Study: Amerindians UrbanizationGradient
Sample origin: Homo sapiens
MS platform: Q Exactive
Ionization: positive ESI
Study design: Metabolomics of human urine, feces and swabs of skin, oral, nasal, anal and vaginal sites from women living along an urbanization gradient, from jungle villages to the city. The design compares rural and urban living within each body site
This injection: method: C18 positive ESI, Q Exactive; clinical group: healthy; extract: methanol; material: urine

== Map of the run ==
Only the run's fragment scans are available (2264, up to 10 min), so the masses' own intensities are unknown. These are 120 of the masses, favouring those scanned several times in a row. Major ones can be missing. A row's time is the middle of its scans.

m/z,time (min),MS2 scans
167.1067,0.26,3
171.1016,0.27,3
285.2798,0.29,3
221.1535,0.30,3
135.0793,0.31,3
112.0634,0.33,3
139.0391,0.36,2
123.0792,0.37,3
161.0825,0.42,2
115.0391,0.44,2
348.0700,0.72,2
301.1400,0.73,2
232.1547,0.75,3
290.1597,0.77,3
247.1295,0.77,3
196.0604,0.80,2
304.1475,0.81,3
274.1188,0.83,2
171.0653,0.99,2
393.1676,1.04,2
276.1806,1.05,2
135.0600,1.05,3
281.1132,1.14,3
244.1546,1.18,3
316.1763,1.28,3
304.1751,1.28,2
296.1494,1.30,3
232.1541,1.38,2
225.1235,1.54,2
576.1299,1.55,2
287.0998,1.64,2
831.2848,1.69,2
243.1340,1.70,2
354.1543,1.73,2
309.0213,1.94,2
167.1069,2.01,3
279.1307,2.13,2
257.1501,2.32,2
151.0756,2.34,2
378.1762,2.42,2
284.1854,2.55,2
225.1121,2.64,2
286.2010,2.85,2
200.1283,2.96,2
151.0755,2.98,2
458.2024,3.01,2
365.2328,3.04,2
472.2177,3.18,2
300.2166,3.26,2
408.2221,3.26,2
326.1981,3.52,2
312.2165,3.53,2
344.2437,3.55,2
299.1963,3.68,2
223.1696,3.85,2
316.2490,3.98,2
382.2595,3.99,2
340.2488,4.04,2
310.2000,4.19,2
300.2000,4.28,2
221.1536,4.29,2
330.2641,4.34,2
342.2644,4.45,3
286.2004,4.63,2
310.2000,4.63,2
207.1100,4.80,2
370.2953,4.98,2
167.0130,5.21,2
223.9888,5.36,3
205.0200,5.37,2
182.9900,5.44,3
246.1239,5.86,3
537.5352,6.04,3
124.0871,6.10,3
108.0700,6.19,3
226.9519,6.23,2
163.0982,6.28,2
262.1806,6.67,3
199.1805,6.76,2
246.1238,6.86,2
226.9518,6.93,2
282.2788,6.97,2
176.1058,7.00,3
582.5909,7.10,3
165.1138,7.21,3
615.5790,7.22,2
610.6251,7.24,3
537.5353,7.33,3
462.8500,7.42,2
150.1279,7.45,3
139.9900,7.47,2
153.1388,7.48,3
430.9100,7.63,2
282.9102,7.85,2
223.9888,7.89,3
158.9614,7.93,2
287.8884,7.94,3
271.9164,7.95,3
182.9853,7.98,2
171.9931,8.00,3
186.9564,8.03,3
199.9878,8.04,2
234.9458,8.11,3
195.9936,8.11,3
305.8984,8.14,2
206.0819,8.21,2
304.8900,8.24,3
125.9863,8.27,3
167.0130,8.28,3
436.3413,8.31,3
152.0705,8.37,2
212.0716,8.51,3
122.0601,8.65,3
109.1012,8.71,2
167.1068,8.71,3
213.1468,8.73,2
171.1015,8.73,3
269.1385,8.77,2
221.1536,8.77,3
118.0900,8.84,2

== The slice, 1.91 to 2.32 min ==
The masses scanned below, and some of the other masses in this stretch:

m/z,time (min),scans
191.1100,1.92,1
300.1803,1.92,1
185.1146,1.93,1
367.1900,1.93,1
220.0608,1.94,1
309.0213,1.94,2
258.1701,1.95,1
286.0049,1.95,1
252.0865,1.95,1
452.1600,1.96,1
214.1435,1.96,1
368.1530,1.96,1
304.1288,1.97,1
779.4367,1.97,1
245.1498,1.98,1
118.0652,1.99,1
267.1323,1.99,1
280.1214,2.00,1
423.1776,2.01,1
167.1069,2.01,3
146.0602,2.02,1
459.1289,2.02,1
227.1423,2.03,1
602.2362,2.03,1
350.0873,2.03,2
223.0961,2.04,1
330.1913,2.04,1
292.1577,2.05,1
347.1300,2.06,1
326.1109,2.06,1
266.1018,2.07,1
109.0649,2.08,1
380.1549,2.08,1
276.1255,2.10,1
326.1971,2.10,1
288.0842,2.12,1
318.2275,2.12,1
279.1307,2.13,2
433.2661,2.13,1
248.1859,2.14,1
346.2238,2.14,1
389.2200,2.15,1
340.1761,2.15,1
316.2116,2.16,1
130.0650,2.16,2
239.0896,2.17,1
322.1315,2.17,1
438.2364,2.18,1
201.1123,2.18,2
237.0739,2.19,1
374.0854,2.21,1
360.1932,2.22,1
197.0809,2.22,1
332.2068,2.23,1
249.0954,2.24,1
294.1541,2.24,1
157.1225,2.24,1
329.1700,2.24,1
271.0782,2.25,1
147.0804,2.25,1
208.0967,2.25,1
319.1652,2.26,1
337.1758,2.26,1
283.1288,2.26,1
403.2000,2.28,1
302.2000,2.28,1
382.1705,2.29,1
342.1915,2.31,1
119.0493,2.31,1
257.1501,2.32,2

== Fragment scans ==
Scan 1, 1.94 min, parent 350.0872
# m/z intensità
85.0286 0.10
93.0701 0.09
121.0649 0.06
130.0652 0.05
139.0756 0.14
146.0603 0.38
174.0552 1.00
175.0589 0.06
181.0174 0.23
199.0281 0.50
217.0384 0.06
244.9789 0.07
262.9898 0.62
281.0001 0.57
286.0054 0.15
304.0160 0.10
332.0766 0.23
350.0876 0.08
Ion C16H16NO8+, likely [M+H]+ of C16H15NO8; structure open.

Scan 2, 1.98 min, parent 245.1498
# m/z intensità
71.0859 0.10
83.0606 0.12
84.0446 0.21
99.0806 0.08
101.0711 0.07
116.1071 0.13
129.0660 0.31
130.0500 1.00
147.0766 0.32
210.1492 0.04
C11H20N2O4, [M+H]+, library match (level 2). SMILES CCCCCC(=O)NC(CCC(N)=O)C(=O)O.
Peak assignments:
  m/z 147.0766 C5H11N2O3+
  m/z 130.0500 C5H8NO3+
  m/z 129.0660 C5H9N2O2+
  m/z 116.1071 C6H14NO+
  m/z 101.0711 C4H9N2O+
  m/z 99.0806 C6H11O+
  m/z 84.0446 C4H6NO+
  m/z 83.0606 C4H7N2+
  m/z 71.0859 C5H11+

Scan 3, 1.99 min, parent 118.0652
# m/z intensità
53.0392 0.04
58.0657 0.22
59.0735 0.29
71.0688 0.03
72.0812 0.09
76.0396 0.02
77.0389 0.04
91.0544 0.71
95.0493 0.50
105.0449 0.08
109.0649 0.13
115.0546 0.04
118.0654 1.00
The ion is C8H8N+.

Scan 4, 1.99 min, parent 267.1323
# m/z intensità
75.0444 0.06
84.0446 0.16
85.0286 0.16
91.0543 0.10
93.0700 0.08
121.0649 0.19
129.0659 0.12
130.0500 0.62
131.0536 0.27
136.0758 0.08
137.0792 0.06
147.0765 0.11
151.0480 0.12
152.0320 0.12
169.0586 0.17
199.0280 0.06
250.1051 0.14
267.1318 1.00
Appears at about the same time as scan 2, and the two masses fit one molecule, C11H20N2O4, as [M+H]+ there and [M+Na]+ here. Going by this scan only: Tentatively hexanoylglutamine, CCCCCC(=O)NC(CCC(N)=O)C(=O)O or a related isomer (C11H20N2O4, [M+Na]+).
Peak assignments:
  m/z 267.1318 C11H20N2NaO4+ (precursor)
  m/z 250.1051 C11H17NNaO4+
  m/z 169.0586 C5H10N2NaO3+
  m/z 152.0320 C5H7NNaO3+
  m/z 151.0480 C5H8N2NaO2+
  m/z 147.0765 C5H11N2O3+
  m/z 136.0758 C8H10NO+
  m/z 130.0500 C5H8NO3+
  m/z 129.0659 C5H9N2O2+
  m/z 121.0649 C8H9O+
  m/z 93.0700 C7H9+
  m/z 91.0543 C7H7+
  m/z 85.0286 C4H5O2+
  m/z 84.0446 C4H6NO+
  m/z 75.0444 C3H7O2+
Candidates for C11H20N2O4 [M+Na]+, with the chance of each:
  hexanoylglutamine, CCCCCC(=O)NC(CCC(N)=O)C(=O)O 15%
  other 85%

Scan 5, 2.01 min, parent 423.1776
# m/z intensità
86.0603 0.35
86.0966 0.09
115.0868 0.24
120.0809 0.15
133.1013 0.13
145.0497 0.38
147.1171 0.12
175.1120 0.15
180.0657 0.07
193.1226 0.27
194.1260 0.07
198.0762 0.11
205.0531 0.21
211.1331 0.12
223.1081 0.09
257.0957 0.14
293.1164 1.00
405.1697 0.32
Tentatively CC(C)(CO)C(O)C(=O)NCCC(=O)NCCSC(=O)CC(O)CCC(=O)O (C17H30N2O8S, [M+H]+).
Peak assignments:
  m/z 405.1697 C17H29N2O7S+
  m/z 293.1164 C11H21N2O5S+
  m/z 257.0957 C11H17N2O3S+
  m/z 223.1081 C11H15N2O3+
  m/z 211.1331 C12H19O3+
  m/z 205.0531 C8H13O4S+
  m/z 198.0762 C9H12NO4+
  m/z 193.1226 C12H17O2+
  m/z 180.0657 C9H10NO3+
  m/z 175.1120 C12H15O+
  m/z 147.1171 C11H15+
  m/z 145.0497 C6H9O4+
  m/z 133.1013 C10H13+
  m/z 120.0809 C8H10N+
  m/z 115.0868 C5H11N2O+
  m/z 86.0966 C5H12N+
  m/z 86.0603 C4H8NO+
Candidates for C17H30N2O8S [M+H]+, with the chance of each:
  CC(C)(CO)C(O)C(=O)NCCC(=O)NCCSC(=O)CC(O)CCC(=O)O 64%
  other 36%

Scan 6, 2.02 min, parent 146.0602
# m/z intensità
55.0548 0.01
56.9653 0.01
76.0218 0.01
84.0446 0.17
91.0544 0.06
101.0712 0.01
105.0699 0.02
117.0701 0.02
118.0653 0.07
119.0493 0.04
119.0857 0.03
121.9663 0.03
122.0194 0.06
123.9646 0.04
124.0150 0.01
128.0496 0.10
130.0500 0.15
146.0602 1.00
The ion is C9H8NO+.

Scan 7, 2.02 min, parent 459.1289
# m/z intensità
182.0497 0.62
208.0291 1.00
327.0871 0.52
[M+H]+ of C16H22N6O8S, probably CSc1nc(NC(=O)NC(C(=O)O)C(C)O)c2ncn(C3OC(CO)C(O)C3O)c2n1. Class: Purine nucleosides.
Peak assignments:
  m/z 327.0871 C11H15N6O4S+
  m/z 208.0291 C7H6N5OS+
  m/z 182.0497 C6H8N5S+
Candidates for C16H22N6O8S [M+H]+, with the chance of each:
  CSc1nc(NC(=O)NC(C(=O)O)C(C)O)c2ncn(C3OC(CO)C(O)C3O)c2n1 74%
  other 26%

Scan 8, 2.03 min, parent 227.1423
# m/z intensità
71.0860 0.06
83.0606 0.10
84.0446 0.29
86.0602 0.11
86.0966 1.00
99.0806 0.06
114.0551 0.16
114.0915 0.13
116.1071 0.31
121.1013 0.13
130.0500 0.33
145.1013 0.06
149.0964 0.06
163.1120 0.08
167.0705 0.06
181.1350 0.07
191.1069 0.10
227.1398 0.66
By mass alone: 149.0964 C10H13O+, 145.1013 C11H13+, 121.1013 C9H13+, 71.0860 C5H11+.

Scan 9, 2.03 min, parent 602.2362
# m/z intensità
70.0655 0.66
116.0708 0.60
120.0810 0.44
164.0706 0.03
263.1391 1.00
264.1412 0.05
Best ion formula, uncertain: C29H36N3O11+.
Peak assignments:
  m/z 263.1391 C14H19N2O3+
  m/z 120.0810 C8H10N+
  m/z 116.0708 C5H10NO2+
  m/z 70.0655 C4H8N+

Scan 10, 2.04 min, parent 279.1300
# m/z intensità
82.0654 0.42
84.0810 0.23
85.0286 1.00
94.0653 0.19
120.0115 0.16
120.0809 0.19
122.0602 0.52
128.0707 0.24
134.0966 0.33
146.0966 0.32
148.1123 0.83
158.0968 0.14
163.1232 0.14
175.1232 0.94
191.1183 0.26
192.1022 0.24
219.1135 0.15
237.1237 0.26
Best ion formula, uncertain: C12H20N2NaO4+. This scan alone may not settle the call.
Peak assignments:
  m/z 237.1237 C12H17N2O3+
  m/z 219.1135 C12H15N2O2+
  m/z 192.1022 C11H14NO2+
  m/z 191.1183 C11H15N2O+
  m/z 175.1232 C11H15N2+
  m/z 163.1232 C10H15N2+
  m/z 158.0968 C11H12N+
  m/z 148.1123 C10H14N+
  m/z 146.0966 C10H12N+
  m/z 134.0966 C9H12N+
  m/z 128.0707 C6H10NO2+
  m/z 122.0602 C7H8NO+
  m/z 120.0809 C8H10N+
  m/z 94.0653 C6H8N+
  m/z 85.0286 C4H5O2+
  m/z 84.0810 C5H10N+
  m/z 82.0654 C5H8N+

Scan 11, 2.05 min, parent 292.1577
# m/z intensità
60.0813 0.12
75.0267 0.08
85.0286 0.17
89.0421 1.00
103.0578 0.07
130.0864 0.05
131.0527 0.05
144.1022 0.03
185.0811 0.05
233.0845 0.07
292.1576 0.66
Best ion formula, uncertain: C13H26NO4S+. This scan alone may not settle the call.
Peak assignments:
  m/z 292.1576 C13H26NO4S+ (precursor)
  m/z 233.0845 C10H17O4S+
  m/z 185.0811 C9H13O4+
  m/z 131.0527 C6H11OS+
  m/z 130.0864 C6H12NO2+
  m/z 103.0578 C5H11S+
  m/z 89.0421 C4H9S+
  m/z 85.0286 C4H5O2+
  m/z 75.0267 C3H7S+
  m/z 60.0813 C3H10N+

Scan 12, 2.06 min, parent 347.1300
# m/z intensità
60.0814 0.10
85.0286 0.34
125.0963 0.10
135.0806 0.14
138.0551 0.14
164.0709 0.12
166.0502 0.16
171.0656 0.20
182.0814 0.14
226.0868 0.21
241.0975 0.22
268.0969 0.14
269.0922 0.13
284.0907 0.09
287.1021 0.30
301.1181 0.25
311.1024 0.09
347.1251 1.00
By mass alone: 85.0286 C4H5O2+, 60.0814 C3H10N+.

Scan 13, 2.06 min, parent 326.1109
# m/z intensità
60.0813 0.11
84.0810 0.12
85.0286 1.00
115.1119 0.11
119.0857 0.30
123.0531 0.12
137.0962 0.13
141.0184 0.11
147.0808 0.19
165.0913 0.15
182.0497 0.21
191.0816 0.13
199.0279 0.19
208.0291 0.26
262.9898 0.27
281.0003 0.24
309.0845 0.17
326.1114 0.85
Tentatively indol-3-ylacetylglutamine, NC(=O)CCC(NC(=O)Cc1c[nH]c2ccccc12)C(=O)O or a related isomer (C15H17N3O4, [M+Na]+).
Peak assignments:
  m/z 326.1114 C15H17N3NaO4+ (precursor)
  m/z 309.0845 C15H14N2NaO4+
  m/z 191.0816 C10H11N2O2+
  m/z 165.0913 C10H13O2+
  m/z 147.0808 C10H11O+
  m/z 141.0184 C6H5O4+
  m/z 137.0962 C9H13O+
  m/z 123.0531 C4H8N2NaO+
  m/z 119.0857 C9H11+
  m/z 85.0286 C4H5O2+
  m/z 84.0810 C5H10N+
  m/z 60.0813 C3H10N+
Candidates for C15H17N3O4 [M+Na]+, with the chance of each:
  indol-3-ylacetylglutamine, NC(=O)CCC(NC(=O)Cc1c[nH]c2ccccc12)C(=O)O 41%
  other 59%

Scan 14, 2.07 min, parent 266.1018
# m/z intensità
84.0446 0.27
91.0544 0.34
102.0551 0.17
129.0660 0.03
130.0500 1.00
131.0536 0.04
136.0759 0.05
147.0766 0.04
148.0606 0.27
[M+H]+, C13H15NO5, O=C(O)CCC(NC(=O)Cc1ccccc1)C(=O)O, N-Phenylacetylglutamic acid [level 2].
Peak assignments:
  m/z 148.0606 C5H10NO4+
  m/z 130.0500 C5H8NO3+
  m/z 102.0551 C4H8NO2+
  m/z 91.0544 C7H7+ benzyl/tropylium
  m/z 84.0446 C4H6NO+

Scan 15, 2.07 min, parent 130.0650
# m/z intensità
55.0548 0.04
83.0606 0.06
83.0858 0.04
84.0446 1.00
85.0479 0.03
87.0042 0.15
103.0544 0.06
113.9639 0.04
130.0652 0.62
The ion is C9H8N+. Another ion of the same compound would help confirm this. Much of the strong signal is not assigned to this ion.

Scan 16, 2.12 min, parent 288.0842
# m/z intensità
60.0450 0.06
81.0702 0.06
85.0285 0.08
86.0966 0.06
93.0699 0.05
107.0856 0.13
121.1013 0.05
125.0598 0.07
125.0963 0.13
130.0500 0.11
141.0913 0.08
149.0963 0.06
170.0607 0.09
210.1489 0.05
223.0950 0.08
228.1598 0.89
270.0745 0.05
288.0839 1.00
Comes out with scan 14, and the two masses fit one molecule, C13H15NO5, as [M+H]+ there and [M+Na]+ here. From this scan alone: By mass alone: 141.0913 C8H13O2+, 130.0500 C5H8NO3+, 121.1013 C9H13+, 107.0856 C8H11+, 93.0699 C7H9+, 86.0966 C5H12N+, 85.0285 C4H5O2+, 81.0702 C6H9+, 60.0450 C2H6NO+.

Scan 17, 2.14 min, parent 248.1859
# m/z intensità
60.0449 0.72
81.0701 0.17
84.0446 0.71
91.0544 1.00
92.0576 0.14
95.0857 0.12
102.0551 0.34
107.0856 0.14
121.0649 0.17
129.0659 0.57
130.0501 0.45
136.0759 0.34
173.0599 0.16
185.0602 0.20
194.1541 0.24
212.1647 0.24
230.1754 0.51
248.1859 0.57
A weak lead: SPB 12:1;O4, C12H25NO4, [M+H]+.
Peak assignments:
  m/z 248.1859 C12H26NO4+ (precursor)
  m/z 230.1754 C12H24NO3+
  m/z 212.1647 C12H22NO2+
  m/z 194.1541 C12H20NO+
  m/z 136.0759 C8H10NO+
  m/z 130.0501 C5H8NO3+
  m/z 121.0649 C8H9O+
  m/z 107.0856 C8H11+
  m/z 102.0551 C4H8NO2+
  m/z 95.0857 C7H11+
  m/z 91.0544 C7H7+
  m/z 84.0446 C4H6NO+
  m/z 81.0701 C6H9+
  m/z 60.0449 C2H6NO+

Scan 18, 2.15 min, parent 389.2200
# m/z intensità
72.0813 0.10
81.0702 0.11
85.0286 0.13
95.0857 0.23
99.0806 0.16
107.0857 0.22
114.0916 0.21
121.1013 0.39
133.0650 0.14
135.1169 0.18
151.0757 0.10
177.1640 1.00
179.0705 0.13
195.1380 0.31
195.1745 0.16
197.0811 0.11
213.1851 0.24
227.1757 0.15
Ion C19H33O8+, likely [M+H]+ of C19H32O8; structure open.
Peak assignments:
  m/z 213.1851 C13H25O2+
  m/z 197.0811 C10H13O4+
  m/z 195.1745 C13H23O+
  m/z 195.1380 C12H19O2+
  m/z 179.0705 C10H11O3+
  m/z 177.1640 C13H21+
  m/z 151.0757 C9H11O2+
  m/z 135.1169 C10H15+
  m/z 133.0650 C9H9O+
  m/z 121.1013 C9H13+
  m/z 107.0857 C8H11+
  m/z 99.0806 C6H11O+
  m/z 95.0857 C7H11+
  m/z 85.0286 C4H5O2+
  m/z 81.0702 C6H9+

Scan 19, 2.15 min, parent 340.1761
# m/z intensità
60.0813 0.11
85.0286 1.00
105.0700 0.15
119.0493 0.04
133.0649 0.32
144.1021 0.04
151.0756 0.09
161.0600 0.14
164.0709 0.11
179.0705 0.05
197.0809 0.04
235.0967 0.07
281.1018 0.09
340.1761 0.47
A weak lead: CAR 10:4;O2, C17H25NO6, [M+H]+.
Peak assignments:
  m/z 340.1761 C17H26NO6+ (precursor)
  m/z 281.1018 C14H17O6+
  m/z 235.0967 C13H15O4+
  m/z 179.0705 C10H11O3+
  m/z 164.0709 C9H10NO2+
  m/z 161.0600 C10H9O2+
  m/z 151.0756 C9H11O2+
  m/z 144.1021 C7H14NO2+
  m/z 133.0649 C9H9O+
  m/z 119.0493 C8H7O+
  m/z 105.0700 C8H9+
  m/z 85.0286 C4H5O2+
  m/z 60.0813 C3H10N+

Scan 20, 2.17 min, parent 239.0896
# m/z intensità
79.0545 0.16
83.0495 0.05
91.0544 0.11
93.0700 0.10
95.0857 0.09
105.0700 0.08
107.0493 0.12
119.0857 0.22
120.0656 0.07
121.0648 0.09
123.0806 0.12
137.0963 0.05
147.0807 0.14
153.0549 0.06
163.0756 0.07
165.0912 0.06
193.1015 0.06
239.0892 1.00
Ion C10H16NaO5+, likely [M+Na]+ of C10H16O5; structure open. Another ion of the same compound would help confirm this.
Peak assignments:
  m/z 239.0892 C10H16NaO5+ (precursor)
  m/z 165.0912 C10H13O2+
  m/z 163.0756 C10H11O2+
  m/z 153.0549 C8H9O3+
  m/z 147.0807 C10H11O+
  m/z 137.0963 C9H13O+
  m/z 123.0806 C8H11O+
  m/z 121.0648 C8H9O+
  m/z 119.0857 C9H11+
  m/z 107.0493 C7H7O+
  m/z 105.0700 C8H9+
  m/z 95.0857 C7H11+
  m/z 93.0700 C7H9+
  m/z 91.0544 C7H7+
  m/z 83.0495 C5H7O+
  m/z 79.0545 C6H7+

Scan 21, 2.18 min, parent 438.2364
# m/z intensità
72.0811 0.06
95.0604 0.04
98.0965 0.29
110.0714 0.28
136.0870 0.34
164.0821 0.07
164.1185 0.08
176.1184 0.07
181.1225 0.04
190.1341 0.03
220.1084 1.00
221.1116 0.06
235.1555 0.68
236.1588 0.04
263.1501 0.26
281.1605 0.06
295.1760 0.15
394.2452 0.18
Mass differences fit CO2 to 394.2452, C8H13NO5 to 235.1555. By mass alone: 136.0870 C7H10N3+, 98.0965 C6H12N+, 72.0811 C4H10N+.

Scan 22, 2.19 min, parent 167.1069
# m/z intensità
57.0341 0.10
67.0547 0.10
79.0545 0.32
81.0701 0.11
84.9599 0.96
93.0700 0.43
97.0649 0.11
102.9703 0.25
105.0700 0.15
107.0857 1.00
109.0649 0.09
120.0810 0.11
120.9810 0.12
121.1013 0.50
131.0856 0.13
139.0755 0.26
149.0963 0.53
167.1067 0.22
Mass differences fit H2O to 149.0963, C2H4 to 139.0755, CH2O2 to 121.1013, C2H4O2 to 107.0857. By mass alone: 121.1013 C9H13+, 120.0810 C8H10N+, 107.0857 C8H11+, 105.0700 C8H9+, 93.0700 C7H9+, 81.0701 C6H9+, 79.0545 C6H7+, 67.0547 C5H7+, 57.0341 C3H5O+.

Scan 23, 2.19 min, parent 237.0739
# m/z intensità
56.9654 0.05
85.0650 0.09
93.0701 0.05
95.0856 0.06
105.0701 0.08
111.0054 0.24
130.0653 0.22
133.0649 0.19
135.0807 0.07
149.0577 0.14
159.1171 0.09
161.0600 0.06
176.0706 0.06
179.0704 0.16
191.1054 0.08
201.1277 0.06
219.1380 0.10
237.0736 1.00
Best ion formula, uncertain: C10H14NaO5+.
Peak assignments:
  m/z 237.0736 C10H14NaO5+ (precursor)
  m/z 179.0704 C10H11O3+
  m/z 161.0600 C10H9O2+
  m/z 149.0577 C7H10NaO2+
  m/z 135.0807 C9H11O+
  m/z 133.0649 C9H9O+
  m/z 111.0054 C3H4NaO3+
  m/z 105.0701 C8H9+
  m/z 95.0856 C7H11+
  m/z 93.0701 C7H9+
  m/z 85.0650 C5H9O+

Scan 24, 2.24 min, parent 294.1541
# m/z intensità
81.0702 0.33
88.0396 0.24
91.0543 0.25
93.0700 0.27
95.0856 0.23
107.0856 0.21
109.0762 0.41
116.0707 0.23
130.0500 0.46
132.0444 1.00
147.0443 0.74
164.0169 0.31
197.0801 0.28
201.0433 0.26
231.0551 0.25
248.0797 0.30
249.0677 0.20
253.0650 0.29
By mass alone: 130.0500 C5H8NO3+, 116.0707 C5H10NO2+, 109.0762 C6H9N2+, 107.0856 C8H11+, 95.0856 C7H11+, 93.0700 C7H9+, 91.0543 C7H7+, 88.0396 C3H6NO2+, 81.0702 C6H9+.

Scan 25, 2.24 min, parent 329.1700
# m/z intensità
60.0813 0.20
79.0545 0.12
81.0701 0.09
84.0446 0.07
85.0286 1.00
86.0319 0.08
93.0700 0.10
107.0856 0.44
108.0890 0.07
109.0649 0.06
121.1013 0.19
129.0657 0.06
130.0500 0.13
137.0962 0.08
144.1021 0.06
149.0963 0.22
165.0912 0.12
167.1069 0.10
Best ion formula, uncertain: C15H25N2O6+. Another ion of the same compound would help confirm this.
Peak assignments:
  m/z 167.1069 C10H15O2+
  m/z 165.0912 C10H13O2+
  m/z 149.0963 C10H13O+
  m/z 144.1021 C7H14NO2+
  m/z 137.0962 C9H13O+
  m/z 130.0500 C5H8NO3+
  m/z 129.0657 C5H9N2O2+
  m/z 121.1013 C9H13+
  m/z 109.0649 C7H9O+
  m/z 107.0856 C8H11+
  m/z 93.0700 C7H9+
  m/z 85.0286 C4H5O2+
  m/z 84.0446 C4H6NO+
  m/z 81.0701 C6H9+
  m/z 79.0545 C6H7+
  m/z 60.0813 C3H10N+

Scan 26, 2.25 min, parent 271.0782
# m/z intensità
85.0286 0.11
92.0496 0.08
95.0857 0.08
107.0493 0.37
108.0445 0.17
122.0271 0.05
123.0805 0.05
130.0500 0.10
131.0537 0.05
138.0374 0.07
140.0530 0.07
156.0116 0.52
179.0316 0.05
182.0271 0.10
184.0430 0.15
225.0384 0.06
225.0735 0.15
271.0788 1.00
Best ion formula, uncertain: C10H16NaO7+. This scan alone may not settle the call.

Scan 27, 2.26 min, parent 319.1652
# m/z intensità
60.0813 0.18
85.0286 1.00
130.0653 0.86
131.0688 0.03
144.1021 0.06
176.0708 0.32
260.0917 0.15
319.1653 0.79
Tentatively C[N+](C)(C)CC(CC(=O)[O-])OC(=O)Cc1c[nH]c2ccccc12 (C17H22N2O4, [M+H]+).
Peak assignments:
  m/z 319.1653 C17H23N2O4+ (precursor)
  m/z 260.0917 C14H14NO4+
  m/z 176.0708 C10H10NO2+
  m/z 144.1021 C7H14NO2+
  m/z 130.0653 C9H8N+
  m/z 85.0286 C4H5O2+
  m/z 60.0813 C3H10N+
Candidates for C17H22N2O4 [M+H]+, with the chance of each:
  C[N+](C)(C)CC(CC(=O)[O-])OC(=O)Cc1c[nH]c2ccccc12 63%
  other 37%

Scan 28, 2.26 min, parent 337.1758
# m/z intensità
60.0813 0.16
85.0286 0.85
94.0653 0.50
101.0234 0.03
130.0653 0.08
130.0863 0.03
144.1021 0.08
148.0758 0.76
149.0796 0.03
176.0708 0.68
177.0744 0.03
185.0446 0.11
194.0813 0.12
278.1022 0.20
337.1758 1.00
Best ion formula, uncertain: C17H25N2O5+.
Peak assignments:
  m/z 337.1758 C17H25N2O5+ (precursor)
  m/z 278.1022 C14H16NO5+
  m/z 194.0813 C10H12NO3+
  m/z 185.0446 C8H9O5+
  m/z 176.0708 C10H10NO2+
  m/z 148.0758 C9H10NO+
  m/z 144.1021 C7H14NO2+
  m/z 130.0653 C9H8N+
  m/z 94.0653 C6H8N+
  m/z 85.0286 C4H5O2+
  m/z 60.0813 C3H10N+
Candidates for C17H24N2O5 [M+H]+, with the chance of each:
  C[N+](C)(C)CC(CC(=O)[O-])OC(=O)CCC(=O)Nc1ccccc1 (in silico) 14%
  other 86%

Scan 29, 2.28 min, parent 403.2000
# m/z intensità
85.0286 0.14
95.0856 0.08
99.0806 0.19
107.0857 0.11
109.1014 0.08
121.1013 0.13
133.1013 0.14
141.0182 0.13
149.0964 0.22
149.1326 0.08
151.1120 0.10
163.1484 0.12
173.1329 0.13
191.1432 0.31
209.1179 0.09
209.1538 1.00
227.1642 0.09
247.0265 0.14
By mass alone: 173.1329 C13H17+, 163.1484 C12H19+, 149.1326 C11H17+, 133.1013 C10H13+, 121.1013 C9H13+, 109.1014 C8H13+, 107.0857 C8H11+, 95.0856 C7H11+, 85.0286 C4H5O2+.

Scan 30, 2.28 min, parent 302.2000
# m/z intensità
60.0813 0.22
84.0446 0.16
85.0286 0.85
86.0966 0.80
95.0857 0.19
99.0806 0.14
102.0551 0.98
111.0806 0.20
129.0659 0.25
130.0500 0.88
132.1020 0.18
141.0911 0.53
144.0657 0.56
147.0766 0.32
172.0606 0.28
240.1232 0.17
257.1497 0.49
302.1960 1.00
By mass alone: 102.0551 C4H8NO2+, 95.0857 C7H11+, 86.0966 C5H12N+, 85.0286 C4H5O2+, 84.0446 C4H6NO+, 60.0813 C3H10N+.

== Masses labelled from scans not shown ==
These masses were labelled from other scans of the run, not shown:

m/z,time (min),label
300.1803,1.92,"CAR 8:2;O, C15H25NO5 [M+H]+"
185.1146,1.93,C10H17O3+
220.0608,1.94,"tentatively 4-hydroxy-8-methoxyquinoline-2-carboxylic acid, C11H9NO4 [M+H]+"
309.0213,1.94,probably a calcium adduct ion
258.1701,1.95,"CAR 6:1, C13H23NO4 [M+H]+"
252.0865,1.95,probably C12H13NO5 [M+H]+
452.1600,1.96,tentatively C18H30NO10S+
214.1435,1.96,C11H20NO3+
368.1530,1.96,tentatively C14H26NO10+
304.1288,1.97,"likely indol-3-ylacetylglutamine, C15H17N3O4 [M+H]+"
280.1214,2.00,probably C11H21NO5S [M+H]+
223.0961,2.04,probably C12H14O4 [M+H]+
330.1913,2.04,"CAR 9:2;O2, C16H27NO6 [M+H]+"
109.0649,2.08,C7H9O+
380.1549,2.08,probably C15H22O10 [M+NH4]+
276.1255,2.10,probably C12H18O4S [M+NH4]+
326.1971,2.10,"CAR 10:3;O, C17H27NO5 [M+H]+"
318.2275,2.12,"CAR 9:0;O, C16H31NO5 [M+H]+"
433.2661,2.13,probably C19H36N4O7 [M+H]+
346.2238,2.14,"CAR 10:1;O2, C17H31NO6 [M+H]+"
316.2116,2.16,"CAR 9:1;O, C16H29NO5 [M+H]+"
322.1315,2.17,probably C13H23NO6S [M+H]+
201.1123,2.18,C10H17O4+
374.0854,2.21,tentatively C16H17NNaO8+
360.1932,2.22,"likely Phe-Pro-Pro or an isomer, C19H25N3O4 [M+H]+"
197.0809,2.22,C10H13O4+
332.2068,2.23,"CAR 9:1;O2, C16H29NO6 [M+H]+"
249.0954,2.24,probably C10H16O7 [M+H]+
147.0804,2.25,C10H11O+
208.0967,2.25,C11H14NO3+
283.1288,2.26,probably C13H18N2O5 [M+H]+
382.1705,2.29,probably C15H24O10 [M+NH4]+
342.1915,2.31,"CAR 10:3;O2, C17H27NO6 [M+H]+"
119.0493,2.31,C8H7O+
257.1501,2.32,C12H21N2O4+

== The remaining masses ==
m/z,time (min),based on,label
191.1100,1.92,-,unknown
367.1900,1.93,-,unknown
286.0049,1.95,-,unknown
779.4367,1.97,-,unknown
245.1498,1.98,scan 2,"putatively CCCCCC(=O)NC(CCC(N)=O)C(=O)O, C11H20N2O4 [M+H]+"
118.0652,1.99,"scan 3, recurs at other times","probably C8H8N+ (perhaps background, or a peak's tail)"
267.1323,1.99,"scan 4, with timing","tentatively hexanoylglutamine or an isomer, C11H20N2O4 [M+Na]+, though it may just be [M+Na]+ of the molecule that gives 245.1498 (putatively CCCCCC(=O)NC(CCC(N)=O)C(=O)O)"
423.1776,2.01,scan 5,"tentatively CC(C)(CO)C(O)C(=O)NCCC(=O)NCCSC(=O)CC(O)CCC(=O)O, C17H30N2O8S [M+H]+"
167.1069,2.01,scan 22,unknown
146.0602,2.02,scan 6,probably C9H8NO+
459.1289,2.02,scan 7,"likely CSc1nc(NC(=O)NC(C(=O)O)C(C)O)c2ncn(C3OC(CO)C(O)C3O)c2n1, C16H22N6O8S [M+H]+"
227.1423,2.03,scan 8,unknown
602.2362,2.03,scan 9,tentatively C29H36N3O11+
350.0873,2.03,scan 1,probably C16H15NO8 [M+H]+
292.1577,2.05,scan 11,tentatively C13H26NO4S+
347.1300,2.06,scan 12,unknown
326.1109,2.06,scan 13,"tentatively indol-3-ylacetylglutamine or an isomer, C15H17N3O4 [M+Na]+"
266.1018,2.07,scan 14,"putatively N-Phenylacetylglutamic acid, C13H15NO5 [M+H]+"
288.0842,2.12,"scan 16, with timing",probably [M+Na]+ of the molecule that gives 266.1018 (putatively N-Phenylacetylglutamic acid)
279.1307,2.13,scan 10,tentatively C12H20N2NaO4+
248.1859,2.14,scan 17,"tentatively SPB 12:1;O4, C12H25NO4 [M+H]+"
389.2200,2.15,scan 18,probably C19H32O8 [M+H]+
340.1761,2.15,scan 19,"tentatively CAR 10:4;O2, C17H25NO6 [M+H]+"
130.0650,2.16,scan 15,probably C9H8N+ (the spectrum may be mixed)
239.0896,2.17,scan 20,probably C10H16O5 [M+Na]+
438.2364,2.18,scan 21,unknown
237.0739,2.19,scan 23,tentatively C10H14NaO5+
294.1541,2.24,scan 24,unknown
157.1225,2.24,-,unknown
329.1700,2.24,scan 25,tentatively C15H25N2O6+
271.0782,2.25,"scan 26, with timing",probably [M+Na]+ of the molecule that gives 249.0954 (C10H16O7)
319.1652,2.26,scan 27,"tentatively C[N+](C)(C)CC(CC(=O)[O-])OC(=O)Cc1c[nH]c2ccccc12, C17H22N2O4 [M+H]+"
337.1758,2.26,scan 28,tentatively C17H25N2O5+
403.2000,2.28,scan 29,unknown
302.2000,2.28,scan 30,unknown

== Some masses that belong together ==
- At 2.07 min, 2 masses probably come from one molecule, putatively N-Phenylacetylglutamic acid (C13H15NO5): 266.1018 [M+H]+ and 288.0842 [M+Na]+.
- At 2.24 min, 2 masses probably come from one molecule, C10H16O7: 249.0954 [M+H]+ and 271.0782 [M+Na]+.